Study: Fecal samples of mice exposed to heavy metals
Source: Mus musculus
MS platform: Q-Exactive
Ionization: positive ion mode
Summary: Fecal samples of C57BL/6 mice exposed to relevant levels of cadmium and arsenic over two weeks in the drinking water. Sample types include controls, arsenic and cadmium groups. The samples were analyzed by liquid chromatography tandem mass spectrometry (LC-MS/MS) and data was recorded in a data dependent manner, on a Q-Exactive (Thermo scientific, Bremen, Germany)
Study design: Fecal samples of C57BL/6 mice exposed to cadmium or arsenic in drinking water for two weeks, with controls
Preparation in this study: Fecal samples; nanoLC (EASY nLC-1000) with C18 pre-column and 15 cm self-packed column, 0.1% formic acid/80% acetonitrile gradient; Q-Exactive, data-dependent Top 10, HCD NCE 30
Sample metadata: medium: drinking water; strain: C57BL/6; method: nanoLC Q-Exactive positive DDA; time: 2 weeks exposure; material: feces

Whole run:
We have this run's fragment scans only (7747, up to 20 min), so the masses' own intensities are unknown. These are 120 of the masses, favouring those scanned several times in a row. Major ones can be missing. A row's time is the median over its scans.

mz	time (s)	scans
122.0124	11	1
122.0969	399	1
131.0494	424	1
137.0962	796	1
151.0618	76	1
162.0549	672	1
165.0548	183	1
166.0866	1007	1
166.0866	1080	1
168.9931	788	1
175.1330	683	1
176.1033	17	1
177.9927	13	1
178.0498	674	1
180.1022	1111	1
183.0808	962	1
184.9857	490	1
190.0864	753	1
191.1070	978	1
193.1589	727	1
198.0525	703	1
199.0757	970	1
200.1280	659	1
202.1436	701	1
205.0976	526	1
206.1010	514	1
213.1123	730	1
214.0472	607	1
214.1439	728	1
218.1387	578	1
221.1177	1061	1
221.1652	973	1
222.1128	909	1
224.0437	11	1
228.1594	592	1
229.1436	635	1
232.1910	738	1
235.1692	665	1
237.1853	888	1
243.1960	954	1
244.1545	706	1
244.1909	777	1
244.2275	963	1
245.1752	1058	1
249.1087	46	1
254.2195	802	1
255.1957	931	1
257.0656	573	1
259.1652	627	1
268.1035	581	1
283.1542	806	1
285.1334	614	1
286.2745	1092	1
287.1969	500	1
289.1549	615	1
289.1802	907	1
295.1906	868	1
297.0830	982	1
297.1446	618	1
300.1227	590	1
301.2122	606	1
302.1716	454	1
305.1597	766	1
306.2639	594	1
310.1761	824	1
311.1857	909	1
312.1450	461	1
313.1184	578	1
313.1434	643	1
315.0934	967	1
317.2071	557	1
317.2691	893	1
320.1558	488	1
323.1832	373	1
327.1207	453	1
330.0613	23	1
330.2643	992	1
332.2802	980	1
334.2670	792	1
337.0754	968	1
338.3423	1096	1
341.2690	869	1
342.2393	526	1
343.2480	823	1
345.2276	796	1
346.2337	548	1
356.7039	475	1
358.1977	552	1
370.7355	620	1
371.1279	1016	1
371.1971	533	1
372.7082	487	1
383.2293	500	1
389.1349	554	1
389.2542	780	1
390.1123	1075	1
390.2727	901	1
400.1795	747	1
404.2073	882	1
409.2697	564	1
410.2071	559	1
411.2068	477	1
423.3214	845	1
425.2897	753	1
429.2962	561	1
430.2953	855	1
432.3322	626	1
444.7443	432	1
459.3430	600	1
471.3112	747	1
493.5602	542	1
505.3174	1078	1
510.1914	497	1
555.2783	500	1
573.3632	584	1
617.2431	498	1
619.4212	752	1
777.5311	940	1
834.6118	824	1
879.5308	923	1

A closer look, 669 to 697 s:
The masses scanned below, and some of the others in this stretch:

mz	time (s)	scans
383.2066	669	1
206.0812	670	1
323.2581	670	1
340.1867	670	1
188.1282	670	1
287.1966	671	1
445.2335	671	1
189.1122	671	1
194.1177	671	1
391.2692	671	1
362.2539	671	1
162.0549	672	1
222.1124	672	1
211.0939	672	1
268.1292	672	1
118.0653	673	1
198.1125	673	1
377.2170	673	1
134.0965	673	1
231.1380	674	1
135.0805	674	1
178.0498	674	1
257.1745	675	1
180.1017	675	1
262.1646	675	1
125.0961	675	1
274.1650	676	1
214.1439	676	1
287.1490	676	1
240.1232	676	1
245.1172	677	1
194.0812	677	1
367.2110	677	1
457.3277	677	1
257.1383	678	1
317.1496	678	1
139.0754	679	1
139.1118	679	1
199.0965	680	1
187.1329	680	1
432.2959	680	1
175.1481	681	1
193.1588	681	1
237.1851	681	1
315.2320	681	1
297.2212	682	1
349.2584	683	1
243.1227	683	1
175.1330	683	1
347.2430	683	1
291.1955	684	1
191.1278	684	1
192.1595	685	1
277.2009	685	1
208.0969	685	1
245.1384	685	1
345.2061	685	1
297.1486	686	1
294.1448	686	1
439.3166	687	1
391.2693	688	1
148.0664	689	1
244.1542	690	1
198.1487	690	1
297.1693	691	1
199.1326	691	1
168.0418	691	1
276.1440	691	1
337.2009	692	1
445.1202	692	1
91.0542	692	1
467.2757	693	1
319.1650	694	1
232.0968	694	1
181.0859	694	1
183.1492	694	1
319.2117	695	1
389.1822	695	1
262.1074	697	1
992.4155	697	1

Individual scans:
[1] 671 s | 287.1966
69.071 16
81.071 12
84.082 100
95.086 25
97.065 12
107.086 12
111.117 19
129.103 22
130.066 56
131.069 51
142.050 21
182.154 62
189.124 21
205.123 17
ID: Tentative formulas, best first: C14H27N2O4+, score 0.61. The first would be C14H26N2O4 as [M+H]+. Under C14H27N2O4+: peaks explained: 205.123 C13H17O2+, 189.124 C8H17N2O3+, 182.154 C11H20NO+, 142.050 C6H8NO3+, 130.066 C9H8N+, 129.103 C6H13N2O+, 111.117 C8H15+, 107.086 C8H11+, 97.065 C6H9O+, 95.086 C7H11+, 84.082 C5H10N+, 81.071 C6H9+, 69.071 C5H9+.

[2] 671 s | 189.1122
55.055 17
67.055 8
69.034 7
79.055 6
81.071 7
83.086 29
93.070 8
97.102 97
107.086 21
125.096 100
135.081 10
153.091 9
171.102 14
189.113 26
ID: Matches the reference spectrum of Azelaic acid. Formula C9H16O4, ion [M+H]+, structure O=C(O)CCCCCCCC(=O)O.
Peak formulas, by exact mass:
  55.055 C4H7+ loss of C5H10O4
  67.055 C5H7+ loss of C4H10O4
  69.034 C4H5O+ loss of C5H12O3
  79.055 C6H7+
  81.071 C6H9+ loss of C3H8O4
  83.086 C6H11+ loss of C3H6O4
  93.070 C7H9+
  97.102 C7H13+ loss of C2H4O4
  107.086 C8H11+
  125.096 C8H13O+ loss of CH2O2 + H2O
  135.081 C9H11O+ loss of 3 H2O
  153.091 C9H13O2+ loss of 2 H2O
  171.102 C9H15O3+ loss of H2O
  189.113 C9H17O4+ precursor

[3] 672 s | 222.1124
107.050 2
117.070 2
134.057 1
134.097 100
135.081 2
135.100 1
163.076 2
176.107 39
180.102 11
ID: Likely formula C12H15NO3 ([M+H]+, ion C12H16NO3+).
Structure candidates for C12H15NO3 [M+H]+, most likely first:
  2-acetamido-3-(4-methylphenyl)propanoic acid, CC(=O)NC(Cc1ccc(C)cc1)C(=O)O (13%)
  not listed (87%)
Peak formulas, by exact mass:
  134.097 C9H12N+ loss of C3H4O3
  176.107 C11H14NO+ loss of CH2O2
  180.102 C10H14NO2+ loss of C2H2O

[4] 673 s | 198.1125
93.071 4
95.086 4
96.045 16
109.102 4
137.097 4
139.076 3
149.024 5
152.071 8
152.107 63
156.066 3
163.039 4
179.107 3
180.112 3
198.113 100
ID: Likely formula C10H15NO3 ([M+H]+, ion C10H16NO3+).
Peak formulas, by exact mass:
  93.071 C7H9+ loss of C3H7NO3
  95.086 C7H11+ loss of C3H5NO3
  96.045 C5H6NO+ loss of C5H10O2
  109.102 C8H13+ loss of C2H3NO3
  137.097 C9H13O+ loss of CH3NO2
  139.076 C8H11O2+ loss of C2H5NO
  152.071 C8H10NO2+ loss of C2H6O
  152.107 C9H14NO+ loss of CH2O2
  156.066 C7H10NO3+ loss of C3H6
  198.113 C10H16NO3+ precursor

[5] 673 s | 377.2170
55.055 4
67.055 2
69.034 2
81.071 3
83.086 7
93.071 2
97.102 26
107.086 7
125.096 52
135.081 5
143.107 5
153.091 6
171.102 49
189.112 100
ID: Comes out with scan 2, and together they fit one molecule, C9H16O4, as [M+H]+ there and [2M+H]+ here. The ion is then C18H33O8+.
Peak formulas, by exact mass:
  83.086 C6H11+
  97.102 C7H13+
  107.086 C8H11+
  125.096 C8H13O+
  135.081 C9H11O+
  143.107 C8H15O2+
  153.091 C9H13O2+
  171.102 C9H15O3+
  189.112 C9H17O4+ loss of C9H16O4

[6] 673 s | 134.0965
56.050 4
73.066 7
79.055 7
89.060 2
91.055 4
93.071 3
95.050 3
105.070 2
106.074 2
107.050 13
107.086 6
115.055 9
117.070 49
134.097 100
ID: The ion is C9H12N+.
Peak formulas, by exact mass:
  56.050 C3H6N+ loss of C6H6
  79.055 C6H7+ loss of C3H5N
  91.055 C7H7+ loss of C2H5N
  93.071 C7H9+ loss of C2H3N
  107.086 C8H11+ loss of HCN
  117.070 C9H9+ loss of NH3
  134.097 C9H12N+ precursor

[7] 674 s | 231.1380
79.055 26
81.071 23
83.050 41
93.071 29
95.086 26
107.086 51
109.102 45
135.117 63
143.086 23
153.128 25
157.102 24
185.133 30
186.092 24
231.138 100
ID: The ion is C15H19O2+.
Peak formulas, by exact mass:
  79.055 C6H7+ loss of C9H12O2
  81.071 C6H9+ loss of C9H10O2
  83.050 C5H7O+ loss of C10H12O
  93.071 C7H9+ loss of C8H10O2
  95.086 C7H11+ loss of C8H8O2
  107.086 C8H11+ loss of C7H8O2
  109.102 C8H13+ loss of C7H6O2
  135.117 C10H15+ loss of C5H4O2
  143.086 C11H11+ loss of C4H8O2
  157.102 C12H13+ loss of C3H6O2
  185.133 C14H17+ loss of CH2O2
  231.138 C15H19O2+ precursor

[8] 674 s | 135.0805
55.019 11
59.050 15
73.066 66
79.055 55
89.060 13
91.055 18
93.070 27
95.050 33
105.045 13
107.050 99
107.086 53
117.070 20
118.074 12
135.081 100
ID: The ion is C9H11O+.
Peak formulas, by exact mass:
  55.019 C3H3O+ loss of C6H8
  59.050 C3H7O+ loss of C6H4
  79.055 C6H7+ loss of C3H4O
  91.055 C7H7+ loss of C2H4O
  93.070 C7H9+ loss of C2H2O
  95.050 C6H7O+ loss of C3H4
  107.050 C7H7O+ loss of C2H4
  107.086 C8H11+ loss of CO
  117.070 C9H9+ loss of H2O
  135.081 C9H11O+ precursor

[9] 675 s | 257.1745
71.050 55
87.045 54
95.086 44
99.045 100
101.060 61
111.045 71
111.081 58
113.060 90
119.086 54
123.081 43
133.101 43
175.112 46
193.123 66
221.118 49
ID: The ion is C14H25O4+. Another ion of the same compound would help confirm this.
Peak formulas, by exact mass:
  71.050 C4H7O+ loss of C10H18O3
  87.045 C4H7O2+ loss of C10H18O2
  95.086 C7H11+ loss of C7H14O4
  99.045 C5H7O2+ loss of C9H18O2
  101.060 C5H9O2+ loss of C9H16O2
  111.045 C6H7O2+ loss of C8H18O2
  111.081 C7H11O+ loss of C7H14O3
  113.060 C6H9O2+ loss of C8H16O2
  119.086 C9H11+
  123.081 C8H11O+ loss of C6H14O3
  133.101 C10H13+
  175.112 C12H15O+
  193.123 C12H17O2+

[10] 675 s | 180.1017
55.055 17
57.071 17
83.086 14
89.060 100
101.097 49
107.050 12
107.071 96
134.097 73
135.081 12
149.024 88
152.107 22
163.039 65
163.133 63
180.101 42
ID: Likely formula C10H13NO2 ([M+H]+, ion C10H14NO2+).

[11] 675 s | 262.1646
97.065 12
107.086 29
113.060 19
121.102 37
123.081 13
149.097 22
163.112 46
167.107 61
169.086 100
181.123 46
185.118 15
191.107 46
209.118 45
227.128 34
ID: Likely formula C12H20O5 ([M+NH4]+, ion C12H24NO5+).
Peak formulas, by exact mass:
  97.065 C6H9O+ loss of C6H15NO4
  107.086 C8H11+
  113.060 C6H9O2+ loss of C6H15NO3
  121.102 C9H13+
  123.081 C8H11O+
  149.097 C10H13O+
  163.112 C11H15O+
  167.107 C10H15O2+
  169.086 C9H13O3+
  181.123 C11H17O2+
  185.118 C10H17O3+ loss of C2H7NO2
  191.107 C12H15O2+
  209.118 C12H17O3+ loss of 2 H2O + NH3
  227.128 C12H19O4+ loss of H2O + NH3

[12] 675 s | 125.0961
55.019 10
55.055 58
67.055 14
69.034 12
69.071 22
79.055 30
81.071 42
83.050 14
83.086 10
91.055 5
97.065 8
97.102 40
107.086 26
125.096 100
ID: The ion is C8H13O+.
Peak formulas, by exact mass:
  55.019 C3H3O+ loss of C5H10
  55.055 C4H7+ loss of C4H6O
  67.055 C5H7+ loss of C3H6O
  69.034 C4H5O+ loss of C4H8
  69.071 C5H9+ loss of C3H4O
  79.055 C6H7+ loss of C2H6O
  81.071 C6H9+ loss of C2H4O
  83.050 C5H7O+ loss of C3H6
  83.086 C6H11+ loss of C2H2O
  91.055 C7H7+
  97.065 C6H9O+ loss of C2H4
  97.102 C7H13+ loss of CO
  107.086 C8H11+ loss of H2O
  125.096 C8H13O+ precursor

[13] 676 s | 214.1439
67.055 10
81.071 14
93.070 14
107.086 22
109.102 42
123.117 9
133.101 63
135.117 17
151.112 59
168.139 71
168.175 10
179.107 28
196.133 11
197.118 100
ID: The ion is C11H20NO3+.
Peak formulas, by exact mass:
  67.055 C5H7+ loss of C6H13NO3
  81.071 C6H9+ loss of C5H11NO3
  93.070 C7H9+ loss of C4H11NO3
  107.086 C8H11+ loss of C3H9NO3
  109.102 C8H13+ loss of C3H7NO3
  123.117 C9H15+ loss of C2H5NO3
  133.101 C10H13+
  135.117 C10H15+ loss of CH5NO3
  151.112 C10H15O+ loss of CH5NO2
  168.139 C10H18NO+ loss of CH2O2
  179.107 C11H15O2+ loss of H2O + NH3
  196.133 C11H18NO2+ loss of H2O
  197.118 C11H17O3+ loss of NH3

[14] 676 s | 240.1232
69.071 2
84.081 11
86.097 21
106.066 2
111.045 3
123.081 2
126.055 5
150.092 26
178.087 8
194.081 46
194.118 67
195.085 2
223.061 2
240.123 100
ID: Likely formula C12H17NO4 ([M+H]+, ion C12H18NO4+).
Peak formulas, by exact mass:
  84.081 C5H10N+ loss of C7H8O4
  86.097 C5H12N+ loss of C7H6O4
  126.055 C6H8NO2+ loss of C6H10O2
  150.092 C9H12NO+ loss of C3H6O3
  178.087 C10H12NO2+ loss of C2H6O2
  194.081 C10H12NO3+ loss of C2H6O
  194.118 C11H16NO2+ loss of CH2O2
  240.123 C12H18NO4+ precursor

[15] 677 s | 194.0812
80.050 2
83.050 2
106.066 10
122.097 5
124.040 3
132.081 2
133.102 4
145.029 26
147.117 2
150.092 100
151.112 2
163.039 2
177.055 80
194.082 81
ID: The ion is C10H12NO3+.
Peak formulas, by exact mass:
  106.066 C7H8N+ loss of C3H4O3
  122.097 C8H12N+ loss of C2O3
  145.029 C9H5O2+
  150.092 C9H12NO+ loss of CO2
  177.055 C10H9O3+ loss of NH3
  194.082 C10H12NO3+ precursor

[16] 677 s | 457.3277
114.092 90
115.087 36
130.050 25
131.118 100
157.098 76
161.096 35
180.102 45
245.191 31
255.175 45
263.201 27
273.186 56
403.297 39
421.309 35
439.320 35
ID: Likely formula C24H44N2O6 ([M+H]+, ion C24H45N2O6+).
Peak formulas, by exact mass:
  114.092 C6H12NO+
  115.087 C5H11N2O+
  130.050 C5H8NO3+
  131.118 C6H15N2O+
  157.098 C7H13N2O2+
  161.096 C11H13O+
  180.102 C10H14NO2+
  245.191 C17H25O+
  263.201 C17H27O2+ loss of C7H18N2O4
  403.297 C24H39N2O3+ loss of 3 H2O
  421.309 C24H41N2O4+ loss of 2 H2O
  439.320 C24H43N2O5+ loss of H2O

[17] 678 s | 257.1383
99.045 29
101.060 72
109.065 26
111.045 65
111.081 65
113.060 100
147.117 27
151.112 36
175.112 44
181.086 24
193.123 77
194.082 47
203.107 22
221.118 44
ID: Likely formula C13H20O5 ([M+H]+, ion C13H21O5+).
Structure candidates for C13H20O5 [M+H]+, most likely first:
  CC1CC(C)(C2OC(=O)C(C)C(O)C2C)OC1=O (10%)
  not listed (90%)
Peak formulas, by exact mass:
  99.045 C5H7O2+ loss of C8H14O3
  101.060 C5H9O2+ loss of C8H12O3
  109.065 C7H9O+ loss of C6H12O4
  111.045 C6H7O2+ loss of C7H14O3
  111.081 C7H11O+ loss of C6H10O4
  113.060 C6H9O2+ loss of C7H12O3
  147.117 C11H15+ loss of C2H6O5
  151.112 C10H15O+ loss of C3H6O4
  175.112 C12H15O+
  181.086 C10H13O3+ loss of C3H8O2
  193.123 C12H17O2+ loss of CH2O2 + H2O
  203.107 C13H15O2+ loss of 3 H2O
  221.118 C13H17O3+ loss of 2 H2O

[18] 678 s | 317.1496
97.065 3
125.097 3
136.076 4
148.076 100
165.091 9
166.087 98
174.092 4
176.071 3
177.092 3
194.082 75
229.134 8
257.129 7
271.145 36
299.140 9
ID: The ion is C17H21N2O4+.
Peak formulas, by exact mass:
  136.076 C8H10NO+ loss of C9H11NO3
  148.076 C9H10NO+ loss of C8H11NO3
  165.091 C10H13O2+ loss of C7H8N2O2
  166.087 C9H12NO2+ loss of C8H9NO2
  194.082 C10H12NO3+ loss of C7H9NO
  229.134 C14H17N2O+ loss of C3H4O3
  257.129 C15H17N2O2+ loss of C2H4O2
  271.145 C16H19N2O2+ loss of CH2O2
  299.140 C17H19N2O3+ loss of H2O

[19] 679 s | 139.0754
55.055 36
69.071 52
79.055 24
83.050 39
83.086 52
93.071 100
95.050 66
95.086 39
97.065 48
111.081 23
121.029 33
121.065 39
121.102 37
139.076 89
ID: The ion is C8H11O2+.
Peak formulas, by exact mass:
  55.055 C4H7+ loss of C4H4O2
  69.071 C5H9+ loss of C3H2O2
  79.055 C6H7+ loss of C2H4O2
  83.050 C5H7O+ loss of C3H4O
  83.086 C6H11+ loss of C2O2
  93.071 C7H9+ loss of CH2O2
  95.050 C6H7O+ loss of C2H4O
  95.086 C7H11+ loss of CO2
  97.065 C6H9O+ loss of C2H2O
  111.081 C7H11O+ loss of CO
  121.065 C8H9O+ loss of H2O
  139.076 C8H11O2+ precursor

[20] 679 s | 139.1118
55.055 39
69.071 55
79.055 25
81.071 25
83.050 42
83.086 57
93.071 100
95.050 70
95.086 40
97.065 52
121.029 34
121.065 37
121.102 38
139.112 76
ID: The ion is C9H15O+.
Peak formulas, by exact mass:
  55.055 C4H7+ loss of C5H8O
  69.071 C5H9+ loss of C4H6O
  79.055 C6H7+ loss of C3H8O
  81.071 C6H9+ loss of C3H6O
  83.050 C5H7O+ loss of C4H8
  83.086 C6H11+ loss of C3H4O
  93.071 C7H9+ loss of C2H6O
  95.050 C6H7O+ loss of C3H8
  95.086 C7H11+ loss of C2H4O
  97.065 C6H9O+ loss of C3H6
  121.102 C9H13+ loss of H2O
  139.112 C9H15O+ precursor

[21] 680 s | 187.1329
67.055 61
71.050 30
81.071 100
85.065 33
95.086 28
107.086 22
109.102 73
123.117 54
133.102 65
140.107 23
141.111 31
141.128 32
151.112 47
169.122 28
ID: Losses from the precursor: 2 H2O to 151.112, CH2O2 to 141.128, 3 H2O to 133.102, CH2O2 + H2O to 123.117. By mass alone: 123.117 C9H15+, 109.102 C8H13+, 95.086 C7H11+, 85.065 C5H9O+, 81.071 C6H9+, 71.050 C4H7O+, 67.055 C5H7+.

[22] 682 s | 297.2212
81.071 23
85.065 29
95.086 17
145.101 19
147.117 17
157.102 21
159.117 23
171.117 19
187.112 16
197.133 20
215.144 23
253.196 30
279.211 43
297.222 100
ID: The ion is C21H29O+. Class: Steroids and steroid derivatives.
Peak formulas, by exact mass:
  81.071 C6H9+
  85.065 C5H9O+
  95.086 C7H11+
  145.101 C11H13+ loss of C10H16O
  147.117 C11H15+ loss of C10H14O
  157.102 C12H13+ loss of C9H16O
  159.117 C12H15+ loss of C9H14O
  171.117 C13H15+ loss of C8H14O
  187.112 C13H15O+ loss of C8H14
  197.133 C15H17+ loss of C6H12O
  215.144 C15H19O+ loss of C6H10
  253.196 C19H25+ loss of C2H4O
  279.211 C21H27+ loss of H2O
  297.222 C21H29O+ precursor

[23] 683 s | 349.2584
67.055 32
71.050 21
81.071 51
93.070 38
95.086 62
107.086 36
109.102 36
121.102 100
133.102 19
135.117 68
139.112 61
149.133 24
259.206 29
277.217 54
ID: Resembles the [M+H]+ spectrum of FA 18:1;O2 (m/z 315.2530); the precursor differs by +H2O2. That gives C18H36O6 ([M+H]+). The link is tentative.
Peak formulas, by exact mass:
  67.055 C5H7+
  71.050 C4H7O+
  81.071 C6H9+
  93.070 C7H9+
  95.086 C7H11+
  107.086 C8H11+
  109.102 C8H13+
  121.102 C9H13+
  135.117 C10H15+
  139.112 C9H15O+
  149.133 C11H17+

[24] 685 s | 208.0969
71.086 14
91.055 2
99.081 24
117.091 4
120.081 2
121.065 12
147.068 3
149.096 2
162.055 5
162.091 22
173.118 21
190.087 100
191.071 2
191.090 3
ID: Likely formula C11H13NO3 ([M+H]+, ion C11H14NO3+).
Peak formulas, by exact mass:
  71.086 C5H11+ loss of C6H3NO3
  99.081 C6H11O+ loss of C5H3NO2
  121.065 C8H9O+ loss of C3H5NO2
  162.055 C9H8NO2+ loss of C2H6O
  162.091 C10H12NO+ loss of CH2O2
  190.087 C11H12NO2+ loss of H2O

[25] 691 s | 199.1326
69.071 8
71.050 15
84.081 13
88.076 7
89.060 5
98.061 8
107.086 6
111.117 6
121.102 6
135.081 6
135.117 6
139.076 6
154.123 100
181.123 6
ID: By mass alone: 135.117 C10H15+, 121.102 C9H13+, 111.117 C8H15+, 107.086 C8H11+, 89.060 C4H9O2+, 71.050 C4H7O+, 69.071 C5H9+.

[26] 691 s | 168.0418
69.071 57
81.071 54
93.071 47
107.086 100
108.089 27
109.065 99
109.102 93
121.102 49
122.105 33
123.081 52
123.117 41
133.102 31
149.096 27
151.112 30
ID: Best ion formula, uncertain: C9H7NNaO+. Another ion of the same compound would help confirm this. Some main peaks are unassigned, so the spectrum may be mixed.

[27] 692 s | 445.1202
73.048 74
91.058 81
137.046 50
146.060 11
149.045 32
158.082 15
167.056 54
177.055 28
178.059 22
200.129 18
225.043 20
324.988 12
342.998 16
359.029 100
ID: Likely siloxane background ion.

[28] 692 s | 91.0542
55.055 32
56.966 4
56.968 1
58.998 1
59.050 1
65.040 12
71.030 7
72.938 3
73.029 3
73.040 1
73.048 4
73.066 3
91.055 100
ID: The ion is C7H7+.

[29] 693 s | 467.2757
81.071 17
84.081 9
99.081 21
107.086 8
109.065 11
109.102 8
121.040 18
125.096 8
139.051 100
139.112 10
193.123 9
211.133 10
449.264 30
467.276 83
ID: Tentative formulas, best first: C22H40N2NaO7+, score 0.10. By mass alone: 139.051 C6H7N2O2+, 109.102 C8H13+, 107.086 C8H11+, 99.081 C6H11O+, 84.081 C5H10N+, 81.071 C6H9+.

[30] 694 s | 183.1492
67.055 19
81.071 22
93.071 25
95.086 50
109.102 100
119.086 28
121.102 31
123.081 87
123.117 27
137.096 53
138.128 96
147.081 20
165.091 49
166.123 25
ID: The ion is C10H19N2O+.
Peak formulas, by exact mass:
  67.055 C5H7+ loss of C5H12N2O
  81.071 C6H9+ loss of C4H10N2O
  93.071 C7H9+ loss of C3H10N2O
  95.086 C7H11+ loss of C3H8N2O
  109.102 C8H13+ loss of C2H6N2O
  119.086 C9H11+
  121.102 C9H13+ loss of CH6N2O
  123.081 C8H11O+ loss of C2H8N2
  123.117 C9H15+ loss of CH4N2O
  137.096 C9H13O+ loss of CH6N2
  138.128 C9H16N+ loss of CH3NO
  166.123 C10H16NO+ loss of NH3

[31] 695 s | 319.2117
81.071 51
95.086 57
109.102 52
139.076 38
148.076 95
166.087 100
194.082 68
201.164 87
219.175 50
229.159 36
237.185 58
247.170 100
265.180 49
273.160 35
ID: Likely formula C16H30O6 ([M+H]+, ion C16H31O6+).
Structure candidates for C16H30O6 [M+H]+, most likely first:
  7,8-dihydroxyhexadecanedioic acid, O=C(O)CCCCCCCC(O)C(O)CCCCCC(=O)O (28%)
  not listed (72%)
Peak formulas, by exact mass:
  81.071 C6H9+
  95.086 C7H11+
  109.102 C8H13+
  139.076 C8H11O2+
  201.164 C15H21+
  219.175 C15H23O+
  229.159 C16H21O+
  237.185 C15H25O2+
  247.170 C16H23O2+
  265.180 C16H25O3+ loss of 3 H2O

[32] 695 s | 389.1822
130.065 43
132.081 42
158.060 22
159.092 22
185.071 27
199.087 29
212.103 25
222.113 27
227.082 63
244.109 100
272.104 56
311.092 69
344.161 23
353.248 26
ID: Likely formula C19H24N4O5 ([M+H]+, ion C19H25N4O5+). Class: Carboxylic acids and derivatives.
Structure candidates for C19H24N4O5 [M+H]+, most likely first:
  CC(C)C(NC(=O)C(Cc1c[nH]c2ccccc12)NC(=O)CNC=O)C(=O)O (in silico) (8%)
  CC(C)C(NC(=O)C(Cc1c[nH]c2ccccc12)NC(=O)CC(N)=O)C(=O)O (in silico) (3%)
  not listed (89%)
Peak formulas, by exact mass:
  130.065 C9H8N+
  132.081 C9H10N+
  158.060 C10H8NO+
  159.092 C10H11N2+
  185.071 C11H9N2O+
  199.087 C12H11N2O+ loss of C7H14N2O4
  212.103 C9H14N3O3+ loss of C10H11NO2
  222.113 C12H16NO3+ loss of C7H9N3O2
  227.082 C13H11N2O2+ loss of C6H14N2O3
  244.109 C13H14N3O2+ loss of C6H11NO3
  272.104 C14H14N3O3+ loss of C5H11NO2
  311.092 C16H13N3O4+•
  344.161 C18H22N3O4+ loss of CH3NO

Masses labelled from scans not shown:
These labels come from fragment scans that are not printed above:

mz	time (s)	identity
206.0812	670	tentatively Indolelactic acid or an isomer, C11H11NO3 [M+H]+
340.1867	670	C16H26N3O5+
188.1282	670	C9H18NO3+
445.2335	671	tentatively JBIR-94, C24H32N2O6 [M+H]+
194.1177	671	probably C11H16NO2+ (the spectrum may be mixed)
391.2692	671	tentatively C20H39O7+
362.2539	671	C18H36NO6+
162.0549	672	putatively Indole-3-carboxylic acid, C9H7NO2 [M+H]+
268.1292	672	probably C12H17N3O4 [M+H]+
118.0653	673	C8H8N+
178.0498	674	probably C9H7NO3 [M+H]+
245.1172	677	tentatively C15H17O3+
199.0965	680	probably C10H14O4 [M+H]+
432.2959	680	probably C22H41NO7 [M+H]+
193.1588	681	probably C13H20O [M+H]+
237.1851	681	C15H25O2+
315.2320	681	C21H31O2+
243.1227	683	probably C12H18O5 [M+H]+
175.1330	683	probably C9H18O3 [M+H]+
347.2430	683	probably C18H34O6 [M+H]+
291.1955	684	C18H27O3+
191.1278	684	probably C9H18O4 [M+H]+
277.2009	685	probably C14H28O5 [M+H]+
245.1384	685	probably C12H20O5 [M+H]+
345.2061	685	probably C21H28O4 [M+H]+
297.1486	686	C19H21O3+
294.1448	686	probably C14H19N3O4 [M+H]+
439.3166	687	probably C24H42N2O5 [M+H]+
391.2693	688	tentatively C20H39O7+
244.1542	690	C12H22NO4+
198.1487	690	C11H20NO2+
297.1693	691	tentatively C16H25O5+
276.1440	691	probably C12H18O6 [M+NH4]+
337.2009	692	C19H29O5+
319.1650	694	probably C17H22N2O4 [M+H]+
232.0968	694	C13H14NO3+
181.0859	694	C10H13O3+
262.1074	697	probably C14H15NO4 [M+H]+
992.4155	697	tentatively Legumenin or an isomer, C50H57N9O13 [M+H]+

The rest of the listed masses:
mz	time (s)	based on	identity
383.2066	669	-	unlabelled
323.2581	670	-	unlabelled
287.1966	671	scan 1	unlabelled
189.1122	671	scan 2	putatively Azelaic acid, C9H16O4 [M+H]+
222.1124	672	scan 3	probably C12H15NO3 [M+H]+
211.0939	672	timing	probably [M+Na]+ of the molecule that gives 189.1122 (putatively Azelaic acid)
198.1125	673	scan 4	probably C10H15NO3 [M+H]+
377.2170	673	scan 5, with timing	probably [2M+H]+ of the molecule that gives 189.1122 (putatively Azelaic acid)
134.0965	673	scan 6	C9H12N+
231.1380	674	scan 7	C15H19O2+
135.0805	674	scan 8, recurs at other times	C9H11O+ (perhaps background, or a peak's tail)
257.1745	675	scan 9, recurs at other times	probably C14H25O4+ (perhaps background, or a peak's tail)
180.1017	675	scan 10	probably C10H13NO2 [M+H]+
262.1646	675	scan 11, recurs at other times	probably C12H20O5 [M+NH4]+ (perhaps background, or a peak's tail)
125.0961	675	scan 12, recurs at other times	C8H13O+ (perhaps background, or a peak's tail)
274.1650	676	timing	probably [M+NH4]+ of the molecule that gives 257.1383 (C13H20O5)
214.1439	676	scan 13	C11H20NO3+
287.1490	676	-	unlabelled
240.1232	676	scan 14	probably C12H17NO4 [M+H]+
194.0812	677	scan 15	C10H12NO3+
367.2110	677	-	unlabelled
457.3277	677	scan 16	probably C24H44N2O6 [M+H]+
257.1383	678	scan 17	probably C13H20O5 [M+H]+
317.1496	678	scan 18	C17H21N2O4+
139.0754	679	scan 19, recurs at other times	C8H11O2+ (perhaps background, or a peak's tail)
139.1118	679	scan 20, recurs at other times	C9H15O+ (perhaps background, or a peak's tail)
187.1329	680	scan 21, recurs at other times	unlabelled (perhaps background, or a peak's tail)
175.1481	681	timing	probably [M+H-H2O]+ of the molecule that gives 193.1588 (C13H20O)
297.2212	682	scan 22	C21H29O+
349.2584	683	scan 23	probably C18H36O6 [M+H]+
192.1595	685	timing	probably [M+NH4]+ of the molecule that gives 175.1330 (C9H18O3)
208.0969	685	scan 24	probably C11H13NO3 [M+H]+
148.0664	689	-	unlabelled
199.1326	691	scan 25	unlabelled
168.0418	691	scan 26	tentatively C9H7NNaO+ (the spectrum may be mixed)
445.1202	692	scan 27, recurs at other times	probably a siloxane background ion (perhaps background, or a peak's tail)
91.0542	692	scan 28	probably C7H7+
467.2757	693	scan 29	unlabelled
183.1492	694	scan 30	C10H19N2O+
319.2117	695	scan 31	probably C16H30O6 [M+H]+
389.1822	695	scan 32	probably C19H24N4O5 [M+H]+

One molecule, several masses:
- At 671 s, 3 masses probably come from one molecule, putatively Azelaic acid (C9H16O4): 189.1122 [M+H]+, 211.0939 [M+Na]+ and 377.2170 [2M+H]+.
- At 678 s, 2 masses probably come from one molecule, C13H20O5: 257.1383 [M+H]+ and 274.1650 [M+NH4]+.
- At 681 s, 2 masses probably come from one molecule, C13H20O: 193.1588 [M+H]+ and 175.1481 [M+H-H2O]+.
- At 683 s, 2 masses probably come from one molecule, C9H18O3: 175.1330 [M+H]+ and 192.1595 [M+NH4]+.